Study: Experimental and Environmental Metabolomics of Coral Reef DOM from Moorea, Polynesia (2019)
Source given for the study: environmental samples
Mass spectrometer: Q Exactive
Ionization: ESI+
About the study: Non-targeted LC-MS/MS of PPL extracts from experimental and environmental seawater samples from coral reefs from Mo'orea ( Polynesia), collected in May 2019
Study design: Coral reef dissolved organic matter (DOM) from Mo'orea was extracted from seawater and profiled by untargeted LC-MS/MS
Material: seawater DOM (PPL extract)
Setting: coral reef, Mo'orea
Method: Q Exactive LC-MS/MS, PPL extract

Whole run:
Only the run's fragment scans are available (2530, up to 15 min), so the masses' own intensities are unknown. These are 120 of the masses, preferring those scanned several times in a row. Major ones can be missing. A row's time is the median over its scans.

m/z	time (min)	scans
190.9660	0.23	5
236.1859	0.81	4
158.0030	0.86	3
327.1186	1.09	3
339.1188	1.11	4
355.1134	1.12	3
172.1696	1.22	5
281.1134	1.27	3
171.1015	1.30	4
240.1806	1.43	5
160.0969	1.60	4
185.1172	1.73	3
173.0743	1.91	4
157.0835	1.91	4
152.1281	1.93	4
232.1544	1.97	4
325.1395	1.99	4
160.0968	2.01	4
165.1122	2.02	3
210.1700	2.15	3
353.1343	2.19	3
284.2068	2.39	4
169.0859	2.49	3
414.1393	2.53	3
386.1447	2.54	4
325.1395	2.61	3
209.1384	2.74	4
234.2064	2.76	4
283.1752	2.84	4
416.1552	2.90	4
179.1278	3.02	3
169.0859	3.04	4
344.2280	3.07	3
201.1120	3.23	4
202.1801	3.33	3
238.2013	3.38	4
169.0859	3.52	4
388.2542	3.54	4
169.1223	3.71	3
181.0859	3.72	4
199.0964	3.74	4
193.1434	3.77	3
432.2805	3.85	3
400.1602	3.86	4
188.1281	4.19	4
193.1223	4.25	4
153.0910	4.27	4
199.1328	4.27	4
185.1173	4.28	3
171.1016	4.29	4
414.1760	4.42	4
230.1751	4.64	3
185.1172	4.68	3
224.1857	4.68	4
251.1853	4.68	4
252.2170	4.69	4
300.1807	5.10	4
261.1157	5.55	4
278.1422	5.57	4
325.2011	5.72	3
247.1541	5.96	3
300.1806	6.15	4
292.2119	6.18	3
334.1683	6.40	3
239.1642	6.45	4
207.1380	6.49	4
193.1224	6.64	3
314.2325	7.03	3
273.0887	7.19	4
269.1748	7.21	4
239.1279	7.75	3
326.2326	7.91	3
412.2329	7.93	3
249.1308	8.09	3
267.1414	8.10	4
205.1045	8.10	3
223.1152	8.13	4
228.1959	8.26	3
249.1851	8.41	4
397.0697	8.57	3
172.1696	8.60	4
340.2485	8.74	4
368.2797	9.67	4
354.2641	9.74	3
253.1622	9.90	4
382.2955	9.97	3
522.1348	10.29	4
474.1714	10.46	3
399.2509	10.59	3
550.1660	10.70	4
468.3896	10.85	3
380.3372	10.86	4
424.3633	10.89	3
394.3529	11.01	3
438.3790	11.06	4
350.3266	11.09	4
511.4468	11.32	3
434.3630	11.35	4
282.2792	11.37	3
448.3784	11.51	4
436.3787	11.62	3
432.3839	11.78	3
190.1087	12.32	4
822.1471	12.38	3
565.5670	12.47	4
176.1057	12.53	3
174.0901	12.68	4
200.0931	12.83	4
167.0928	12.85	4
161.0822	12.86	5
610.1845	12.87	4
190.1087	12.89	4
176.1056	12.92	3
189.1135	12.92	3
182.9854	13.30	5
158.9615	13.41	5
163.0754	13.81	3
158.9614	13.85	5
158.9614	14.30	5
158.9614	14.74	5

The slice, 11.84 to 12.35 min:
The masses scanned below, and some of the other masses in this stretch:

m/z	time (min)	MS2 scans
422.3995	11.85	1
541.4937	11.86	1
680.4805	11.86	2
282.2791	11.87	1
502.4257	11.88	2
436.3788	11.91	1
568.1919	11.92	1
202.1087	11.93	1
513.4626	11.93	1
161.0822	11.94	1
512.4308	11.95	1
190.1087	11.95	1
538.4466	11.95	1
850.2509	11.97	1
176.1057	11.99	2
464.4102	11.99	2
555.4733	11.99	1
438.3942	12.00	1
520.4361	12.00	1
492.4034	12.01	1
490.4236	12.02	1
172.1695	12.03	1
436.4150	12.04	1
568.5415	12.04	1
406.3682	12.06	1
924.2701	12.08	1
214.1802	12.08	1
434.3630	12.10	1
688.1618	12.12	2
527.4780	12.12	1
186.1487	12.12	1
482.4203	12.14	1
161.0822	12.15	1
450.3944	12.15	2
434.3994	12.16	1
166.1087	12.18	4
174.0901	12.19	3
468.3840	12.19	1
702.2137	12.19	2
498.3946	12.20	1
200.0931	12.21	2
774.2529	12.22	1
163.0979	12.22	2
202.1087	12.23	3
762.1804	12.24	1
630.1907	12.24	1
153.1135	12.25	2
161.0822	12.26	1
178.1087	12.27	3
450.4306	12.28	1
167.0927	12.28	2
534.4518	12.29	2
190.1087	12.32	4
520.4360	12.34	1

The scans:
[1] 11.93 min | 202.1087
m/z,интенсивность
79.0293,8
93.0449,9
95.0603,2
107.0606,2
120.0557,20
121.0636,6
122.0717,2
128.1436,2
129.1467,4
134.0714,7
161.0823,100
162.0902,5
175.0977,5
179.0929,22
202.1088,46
The ion is C10H12N5+. Confidence 0.99.
Peak formulas, by exact mass:
  79.0293 C4H3N2+ loss of C6H9N3
  93.0449 C5H5N2+ loss of C5H7N3
  120.0557 C6H6N3+ loss of C4H6N2
  134.0714 C7H8N3+ loss of C3H4N2
  161.0823 C8H9N4+ loss of C2H3N
  175.0977 C9H11N4+ loss of HCN
  202.1088 C10H12N5+ (precursor)

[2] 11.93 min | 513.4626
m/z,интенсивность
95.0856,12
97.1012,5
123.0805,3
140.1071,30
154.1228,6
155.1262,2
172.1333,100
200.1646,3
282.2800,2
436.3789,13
Tentative composition C30H61N2O4+. Another ion of the same compound would help confirm this. Confidence 0.68.
Peak formulas, by exact mass:
  95.0856 C7H11+
  97.1012 C7H13+
  140.1071 C8H14NO+
  154.1228 C9H16NO+
  172.1333 C9H18NO2+
  436.3789 C27H50NO3+

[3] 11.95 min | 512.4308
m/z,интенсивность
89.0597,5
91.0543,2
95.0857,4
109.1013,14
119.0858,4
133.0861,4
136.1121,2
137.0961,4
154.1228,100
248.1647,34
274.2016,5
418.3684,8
The ion is C30H58NO5+. Confidence 0.95.
Peak formulas, by exact mass:
  95.0857 C7H11+
  109.1013 C8H13+
  137.0961 C9H13O+
  154.1228 C9H16NO+
  248.1647 C15H22NO2+
  274.2016 C14H28NO4+
  418.3684 C27H48NO2+

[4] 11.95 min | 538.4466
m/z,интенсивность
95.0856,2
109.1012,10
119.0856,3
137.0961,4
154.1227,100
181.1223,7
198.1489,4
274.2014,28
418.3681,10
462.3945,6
The ion is C32H60NO5+. Confidence 0.99.
Peak formulas, by exact mass:
  109.1012 C8H13+
  154.1227 C9H16NO+
  181.1223 C11H17O2+
  198.1489 C11H20NO2+
  274.2014 C14H28NO4+
  418.3681 C27H48NO2+ loss of C5H12O3
  462.3945 C29H52NO3+ loss of C3H8O2

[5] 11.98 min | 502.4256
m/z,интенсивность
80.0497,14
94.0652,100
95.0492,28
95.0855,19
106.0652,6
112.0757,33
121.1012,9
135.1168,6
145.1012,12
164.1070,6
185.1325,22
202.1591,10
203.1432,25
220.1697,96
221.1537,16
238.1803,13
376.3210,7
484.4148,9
The ion is C32H56NO3+. Confidence 0.94.
Peak formulas, by exact mass:
  80.0497 C5H6N+
  94.0652 C6H8N+
  95.0492 C6H7O+
  95.0855 C7H11+
  106.0652 C7H8N+
  112.0757 C6H10NO+
  135.1168 C10H15+
  145.1012 C11H13+
  164.1070 C10H14NO+
  185.1325 C14H17+
  202.1591 C14H20N+
  203.1432 C14H19O+
  220.1697 C14H22NO+
  221.1537 C14H21O2+
  238.1803 C14H24NO2+
  376.3210 C24H42NO2+ loss of C8H14O
  484.4148 C32H54NO2+ loss of H2O

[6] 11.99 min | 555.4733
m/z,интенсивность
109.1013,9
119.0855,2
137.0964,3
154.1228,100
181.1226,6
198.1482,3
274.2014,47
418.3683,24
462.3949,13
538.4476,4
The ion is C32H63N2O5+. Confidence 1.00.
Peak formulas, by exact mass:
  109.1013 C8H13+
  154.1228 C9H16NO+
  181.1226 C11H17O2+
  274.2014 C14H28NO4+
  462.3949 C29H52NO3+
  538.4476 C32H60NO5+ loss of NH3

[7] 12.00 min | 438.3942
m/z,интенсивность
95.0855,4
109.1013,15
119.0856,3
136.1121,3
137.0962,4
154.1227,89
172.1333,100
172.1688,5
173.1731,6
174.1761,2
C27H52NO3+; most likely C27H51NO3 as [M+H]+. No structure assigned. Confidence 0.94.
Peak formulas, by exact mass:
  109.1013 C8H13+
  154.1227 C9H16NO+
  172.1333 C9H18NO2+
  172.1688 C10H22NO+
Possible structures for C27H51NO3 [M+H]+ (probability):
  CCCCCCCCCCCCCCCCCC(=O)NCC1(CC(=O)O)CCCCC1 (in silico), p=0.21
  not listed, p=0.79

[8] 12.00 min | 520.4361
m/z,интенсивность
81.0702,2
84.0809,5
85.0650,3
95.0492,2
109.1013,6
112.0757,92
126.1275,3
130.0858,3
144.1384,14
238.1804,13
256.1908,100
Tentative composition C32H58NO4+. Confidence 0.82.
Peak formulas, by exact mass:
  84.0809 C5H10N+
  109.1013 C8H13+
  112.0757 C6H10NO+
  144.1384 C8H18NO+
  238.1804 C14H24NO2+
  256.1908 C14H26NO3+

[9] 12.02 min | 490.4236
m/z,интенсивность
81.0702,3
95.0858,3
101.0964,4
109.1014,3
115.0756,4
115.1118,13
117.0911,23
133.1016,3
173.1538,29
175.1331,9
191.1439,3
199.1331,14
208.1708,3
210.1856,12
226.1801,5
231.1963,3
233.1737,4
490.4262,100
Fragments with one fitting formula: 173.1538 C10H21O2+, 133.1016 C10H13+, 117.0911 C6H13O2+, 115.1118 C7H15O+, 115.0756 C6H11O2+, 109.1014 C8H13+, 101.0964 C6H13O+, 95.0858 C7H11+, 81.0702 C6H9+.

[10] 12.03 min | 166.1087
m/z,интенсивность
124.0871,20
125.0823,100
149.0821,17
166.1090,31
The ion is C7H12N5+. Confidence 1.00.
Peak formulas, by exact mass:
  124.0871 C6H10N3+ loss of CH2N2
  125.0823 C5H9N4+ loss of C2H3N
  149.0821 C7H9N4+ loss of NH3
  166.1090 C7H12N5+ (precursor)

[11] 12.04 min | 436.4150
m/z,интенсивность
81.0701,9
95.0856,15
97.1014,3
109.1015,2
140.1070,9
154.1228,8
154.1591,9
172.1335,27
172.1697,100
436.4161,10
The ion is C28H54NO2+. Confidence 0.97.
Peak formulas, by exact mass:
  81.0701 C6H9+
  95.0856 C7H11+
  140.1070 C8H14NO+
  154.1228 C9H16NO+
  154.1591 C10H20N+
  172.1335 C9H18NO2+
  172.1697 C10H22NO+
  436.4161 C28H54NO2+ (precursor)

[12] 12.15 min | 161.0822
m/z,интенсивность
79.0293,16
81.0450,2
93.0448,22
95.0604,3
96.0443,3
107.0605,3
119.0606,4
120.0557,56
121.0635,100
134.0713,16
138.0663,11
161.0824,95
The ion is C8H9N4+. Confidence 1.00.
Peak formulas, by exact mass:
  79.0293 C4H3N2+ loss of C4H6N2
  93.0448 C5H5N2+ loss of C3H4N2
  120.0557 C6H6N3+ loss of C2H3N
  121.0635 C6H7N3+•
  134.0713 C7H8N3+ loss of HCN
  161.0824 C8H9N4+ (precursor)

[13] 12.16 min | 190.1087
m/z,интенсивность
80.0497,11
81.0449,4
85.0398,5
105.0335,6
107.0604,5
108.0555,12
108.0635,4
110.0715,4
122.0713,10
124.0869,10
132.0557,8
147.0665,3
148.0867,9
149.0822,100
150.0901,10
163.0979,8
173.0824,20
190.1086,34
The ion is C9H12N5+. Confidence 0.99.
Peak formulas, by exact mass:
  80.0497 C5H6N+ loss of C4H6N4
  107.0604 C6H7N2+ loss of C3H5N3
  108.0555 C5H6N3+ loss of C4H6N2
  110.0715 C5H8N3+ loss of C4H4N2
  122.0713 C6H8N3+ loss of C3H4N2
  124.0869 C6H10N3+ loss of C3H2N2
  132.0557 C7H6N3+ loss of C2H6N2
  148.0867 C8H10N3+ loss of CH2N2
  149.0822 C7H9N4+ loss of C2H3N
  150.0901 C7H10N4+•
  163.0979 C8H11N4+ loss of HCN
  173.0824 C9H9N4+ loss of NH3
  190.1086 C9H12N5+ (precursor)

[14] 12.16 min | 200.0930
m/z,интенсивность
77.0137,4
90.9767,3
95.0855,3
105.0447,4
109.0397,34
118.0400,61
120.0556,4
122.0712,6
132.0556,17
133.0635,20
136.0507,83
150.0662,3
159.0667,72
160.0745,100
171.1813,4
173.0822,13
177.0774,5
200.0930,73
The ion is C10H10N5+. Confidence 0.93.
Peak formulas, by exact mass:
  118.0400 C6H4N3+ loss of C4H6N2
  122.0712 C6H8N3+ loss of C4H2N2
  132.0556 C7H6N3+ loss of C3H4N2
  133.0635 C7H7N3+•
  159.0667 C8H7N4+ loss of C2H3N
  160.0745 C8H8N4+•
  173.0822 C9H9N4+ loss of HCN
  200.0930 C10H10N5+ (precursor)

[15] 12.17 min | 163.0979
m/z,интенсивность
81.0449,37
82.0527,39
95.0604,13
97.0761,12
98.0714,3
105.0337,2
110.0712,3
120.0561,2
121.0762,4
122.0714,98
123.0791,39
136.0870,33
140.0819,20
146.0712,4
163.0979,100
The ion is C8H11N4+. Confidence 1.00.
Peak formulas, by exact mass:
  81.0449 C4H5N2+ loss of C4H6N2
  95.0604 C5H7N2+ loss of C3H4N2
  97.0761 C5H9N2+ loss of C3H2N2
  122.0714 C6H8N3+ loss of C2H3N
  123.0791 C6H9N3+•
  136.0870 C7H10N3+ loss of HCN
  163.0979 C8H11N4+ (precursor)

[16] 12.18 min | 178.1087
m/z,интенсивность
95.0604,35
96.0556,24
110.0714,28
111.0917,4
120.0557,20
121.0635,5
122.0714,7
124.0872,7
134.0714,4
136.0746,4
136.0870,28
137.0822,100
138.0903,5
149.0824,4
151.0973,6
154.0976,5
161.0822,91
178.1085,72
The ion is C8H12N5+. Confidence 1.00.
Peak formulas, by exact mass:
  95.0604 C5H7N2+ loss of C3H5N3
  96.0556 C4H6N3+ loss of C4H6N2
  110.0714 C5H8N3+ loss of C3H4N2
  111.0917 C6H11N2+ loss of C2HN3
  120.0557 C6H6N3+ loss of C2H6N2
  122.0714 C6H8N3+ loss of C2H4N2
  124.0872 C6H10N3+ loss of C2H2N2
  134.0714 C7H8N3+ loss of CH4N2
  136.0870 C7H10N3+ loss of CH2N2
  137.0822 C6H9N4+ loss of C2H3N
  149.0824 C7H9N4+ loss of CH3N
  151.0973 C7H11N4+ loss of HCN
  161.0822 C8H9N4+ loss of NH3
  178.1085 C8H12N5+ (precursor)

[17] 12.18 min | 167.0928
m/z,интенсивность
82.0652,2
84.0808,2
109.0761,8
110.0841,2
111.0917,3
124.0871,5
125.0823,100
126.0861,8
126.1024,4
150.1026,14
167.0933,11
C7H11N4O+; most likely C7H10N4O as [M+H]+. No structure assigned. Confidence 0.94. Likely class: Organonitrogen compounds.
Peak formulas, by exact mass:
  109.0761 C6H9N2+ loss of CH2N2O
  124.0871 C6H10N3+ loss of HNCO
  125.0823 C5H9N4+ loss of C2H2O
  167.0933 C7H11N4O+ (precursor)
Possible structures for C7H10N4O [M+H]+ (probability):
  CC(=O)Nc1nc(C)nc(C)n1 (in silico), p=0.06
  CC(=O)Nc1nnc(C)c(C)n1 (in silico), p=0.05
  N-[6-(methylamino)pyrimidin-4-yl]acetamide, CNc1cc(NC(C)=O)ncn1, p=0.04
  not listed, p=0.85

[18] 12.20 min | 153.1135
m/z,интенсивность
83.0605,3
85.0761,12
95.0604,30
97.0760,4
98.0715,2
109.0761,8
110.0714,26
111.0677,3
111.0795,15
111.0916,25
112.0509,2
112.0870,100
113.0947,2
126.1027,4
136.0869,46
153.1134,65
The ion is C7H13N4+. Confidence 1.00.
Peak formulas, by exact mass:
  85.0761 C4H9N2+ loss of C3H4N2
  95.0604 C5H7N2+ loss of C2H6N2
  109.0761 C6H9N2+ loss of CH4N2
  110.0714 C5H8N3+ loss of C2H5N
  111.0916 C6H11N2+ loss of CH2N2
  112.0870 C5H10N3+ loss of C2H3N
  126.1027 C6H12N3+ loss of HCN
  136.0869 C7H10N3+ loss of NH3
  153.1134 C7H13N4+ (precursor)

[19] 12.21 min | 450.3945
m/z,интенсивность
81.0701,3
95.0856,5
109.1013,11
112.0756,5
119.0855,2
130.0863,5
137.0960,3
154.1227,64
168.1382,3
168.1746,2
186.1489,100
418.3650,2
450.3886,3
The ion is C28H52NO3+. Confidence 1.00. Likely class: Fatty Acyls.
Peak formulas, by exact mass:
  95.0856 C7H11+
  109.1013 C8H13+
  112.0756 C6H10NO+
  130.0863 C6H12NO2+
  154.1227 C9H16NO+
  186.1489 C10H20NO2+

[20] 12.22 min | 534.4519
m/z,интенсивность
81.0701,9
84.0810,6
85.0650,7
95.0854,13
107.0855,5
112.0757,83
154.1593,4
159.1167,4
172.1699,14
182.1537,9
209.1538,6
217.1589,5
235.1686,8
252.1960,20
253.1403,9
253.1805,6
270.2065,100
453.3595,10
Tentative composition C33H60NO4+. Confidence 0.57.
Peak formulas, by exact mass:
  81.0701 C6H9+
  84.0810 C5H10N+
  85.0650 C5H9O+
  95.0854 C7H11+
  107.0855 C8H11+
  112.0757 C6H10NO+
  154.1593 C10H20N+
  159.1167 C12H15+
  172.1699 C10H22NO+
  182.1537 C11H20NO+
  209.1538 C13H21O2+
  217.1589 C15H21O+
  235.1686 C15H23O2+
  252.1960 C15H26NO2+
  253.1805 C15H25O3+
  270.2065 C15H28NO3+

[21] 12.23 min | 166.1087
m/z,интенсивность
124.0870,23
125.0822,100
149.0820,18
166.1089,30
The ion is C7H12N5+. Confidence 1.00.
Peak formulas, by exact mass:
  124.0870 C6H10N3+ loss of CH2N2
  125.0822 C5H9N4+ loss of C2H3N
  149.0820 C7H9N4+ loss of NH3
  166.1089 C7H12N5+ (precursor)

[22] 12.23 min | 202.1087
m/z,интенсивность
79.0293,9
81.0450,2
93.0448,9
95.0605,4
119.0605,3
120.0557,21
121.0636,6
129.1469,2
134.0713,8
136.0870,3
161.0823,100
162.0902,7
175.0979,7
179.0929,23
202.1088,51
The ion is C10H12N5+. Confidence 0.99.
Peak formulas, by exact mass:
  79.0293 C4H3N2+ loss of C6H9N3
  93.0448 C5H5N2+ loss of C5H7N3
  95.0605 C5H7N2+ loss of C5H5N3
  120.0557 C6H6N3+ loss of C4H6N2
  134.0713 C7H8N3+ loss of C3H4N2
  161.0823 C8H9N4+ loss of C2H3N
  175.0979 C9H11N4+ loss of HCN
  202.1088 C10H12N5+ (precursor)

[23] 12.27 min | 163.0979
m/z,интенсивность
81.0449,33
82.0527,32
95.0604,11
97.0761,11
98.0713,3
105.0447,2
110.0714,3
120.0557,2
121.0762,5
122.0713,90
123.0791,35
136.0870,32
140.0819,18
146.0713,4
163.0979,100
The ion is C8H11N4+. Confidence 1.00.
Peak formulas, by exact mass:
  81.0449 C4H5N2+ loss of C4H6N2
  95.0604 C5H7N2+ loss of C3H4N2
  97.0761 C5H9N2+ loss of C3H2N2
  121.0762 C7H9N2+ loss of CH2N2
  122.0713 C6H8N3+ loss of C2H3N
  123.0791 C6H9N3+•
  136.0870 C7H10N3+ loss of HCN
  146.0713 C8H8N3+ loss of NH3
  163.0979 C8H11N4+ (precursor)

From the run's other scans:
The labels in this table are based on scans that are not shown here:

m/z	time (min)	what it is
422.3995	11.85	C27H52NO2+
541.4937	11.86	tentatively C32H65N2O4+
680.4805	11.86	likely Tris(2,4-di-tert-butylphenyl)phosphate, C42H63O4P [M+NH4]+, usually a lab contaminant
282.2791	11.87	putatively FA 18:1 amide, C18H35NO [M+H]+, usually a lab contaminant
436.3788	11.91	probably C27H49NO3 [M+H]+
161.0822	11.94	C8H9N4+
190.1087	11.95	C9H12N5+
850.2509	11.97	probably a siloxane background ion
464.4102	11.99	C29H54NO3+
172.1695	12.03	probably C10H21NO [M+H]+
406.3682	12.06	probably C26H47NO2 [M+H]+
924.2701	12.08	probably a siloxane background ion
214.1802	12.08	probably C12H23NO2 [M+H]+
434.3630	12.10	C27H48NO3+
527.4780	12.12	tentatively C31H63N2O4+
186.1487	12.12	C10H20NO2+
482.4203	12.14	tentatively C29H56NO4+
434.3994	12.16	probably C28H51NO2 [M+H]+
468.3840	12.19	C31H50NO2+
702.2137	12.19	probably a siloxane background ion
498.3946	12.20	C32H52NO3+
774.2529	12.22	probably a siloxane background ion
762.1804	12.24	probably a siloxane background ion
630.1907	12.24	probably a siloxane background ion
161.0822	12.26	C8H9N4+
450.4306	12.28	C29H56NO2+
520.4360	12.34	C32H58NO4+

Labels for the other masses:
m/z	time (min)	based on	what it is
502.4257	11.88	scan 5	C32H56NO3+
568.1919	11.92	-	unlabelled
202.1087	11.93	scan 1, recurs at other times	C10H12N5+ (perhaps background, or a peak's tail)
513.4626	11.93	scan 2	tentatively C30H61N2O4+
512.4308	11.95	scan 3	C30H58NO5+
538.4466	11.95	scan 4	C32H60NO5+
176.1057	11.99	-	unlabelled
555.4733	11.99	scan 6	C32H63N2O5+
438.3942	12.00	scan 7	probably C27H51NO3 [M+H]+
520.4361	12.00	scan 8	tentatively C32H58NO4+
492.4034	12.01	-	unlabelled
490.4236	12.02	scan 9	unlabelled
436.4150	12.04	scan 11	C28H54NO2+
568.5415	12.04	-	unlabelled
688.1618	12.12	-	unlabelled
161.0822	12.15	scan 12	C8H9N4+
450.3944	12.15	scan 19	C28H52NO3+
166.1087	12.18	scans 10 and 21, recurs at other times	C7H12N5+ (perhaps background, or a peak's tail)
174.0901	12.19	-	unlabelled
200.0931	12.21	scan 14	C10H10N5+
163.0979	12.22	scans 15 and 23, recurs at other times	C8H11N4+ (perhaps background, or a peak's tail)
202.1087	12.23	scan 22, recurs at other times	C10H12N5+ (perhaps background, or a peak's tail)
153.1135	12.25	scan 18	C7H13N4+
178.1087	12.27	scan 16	C8H12N5+
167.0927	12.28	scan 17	probably C7H10N4O [M+H]+
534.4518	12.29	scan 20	tentatively C33H60NO4+
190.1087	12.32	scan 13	C9H12N5+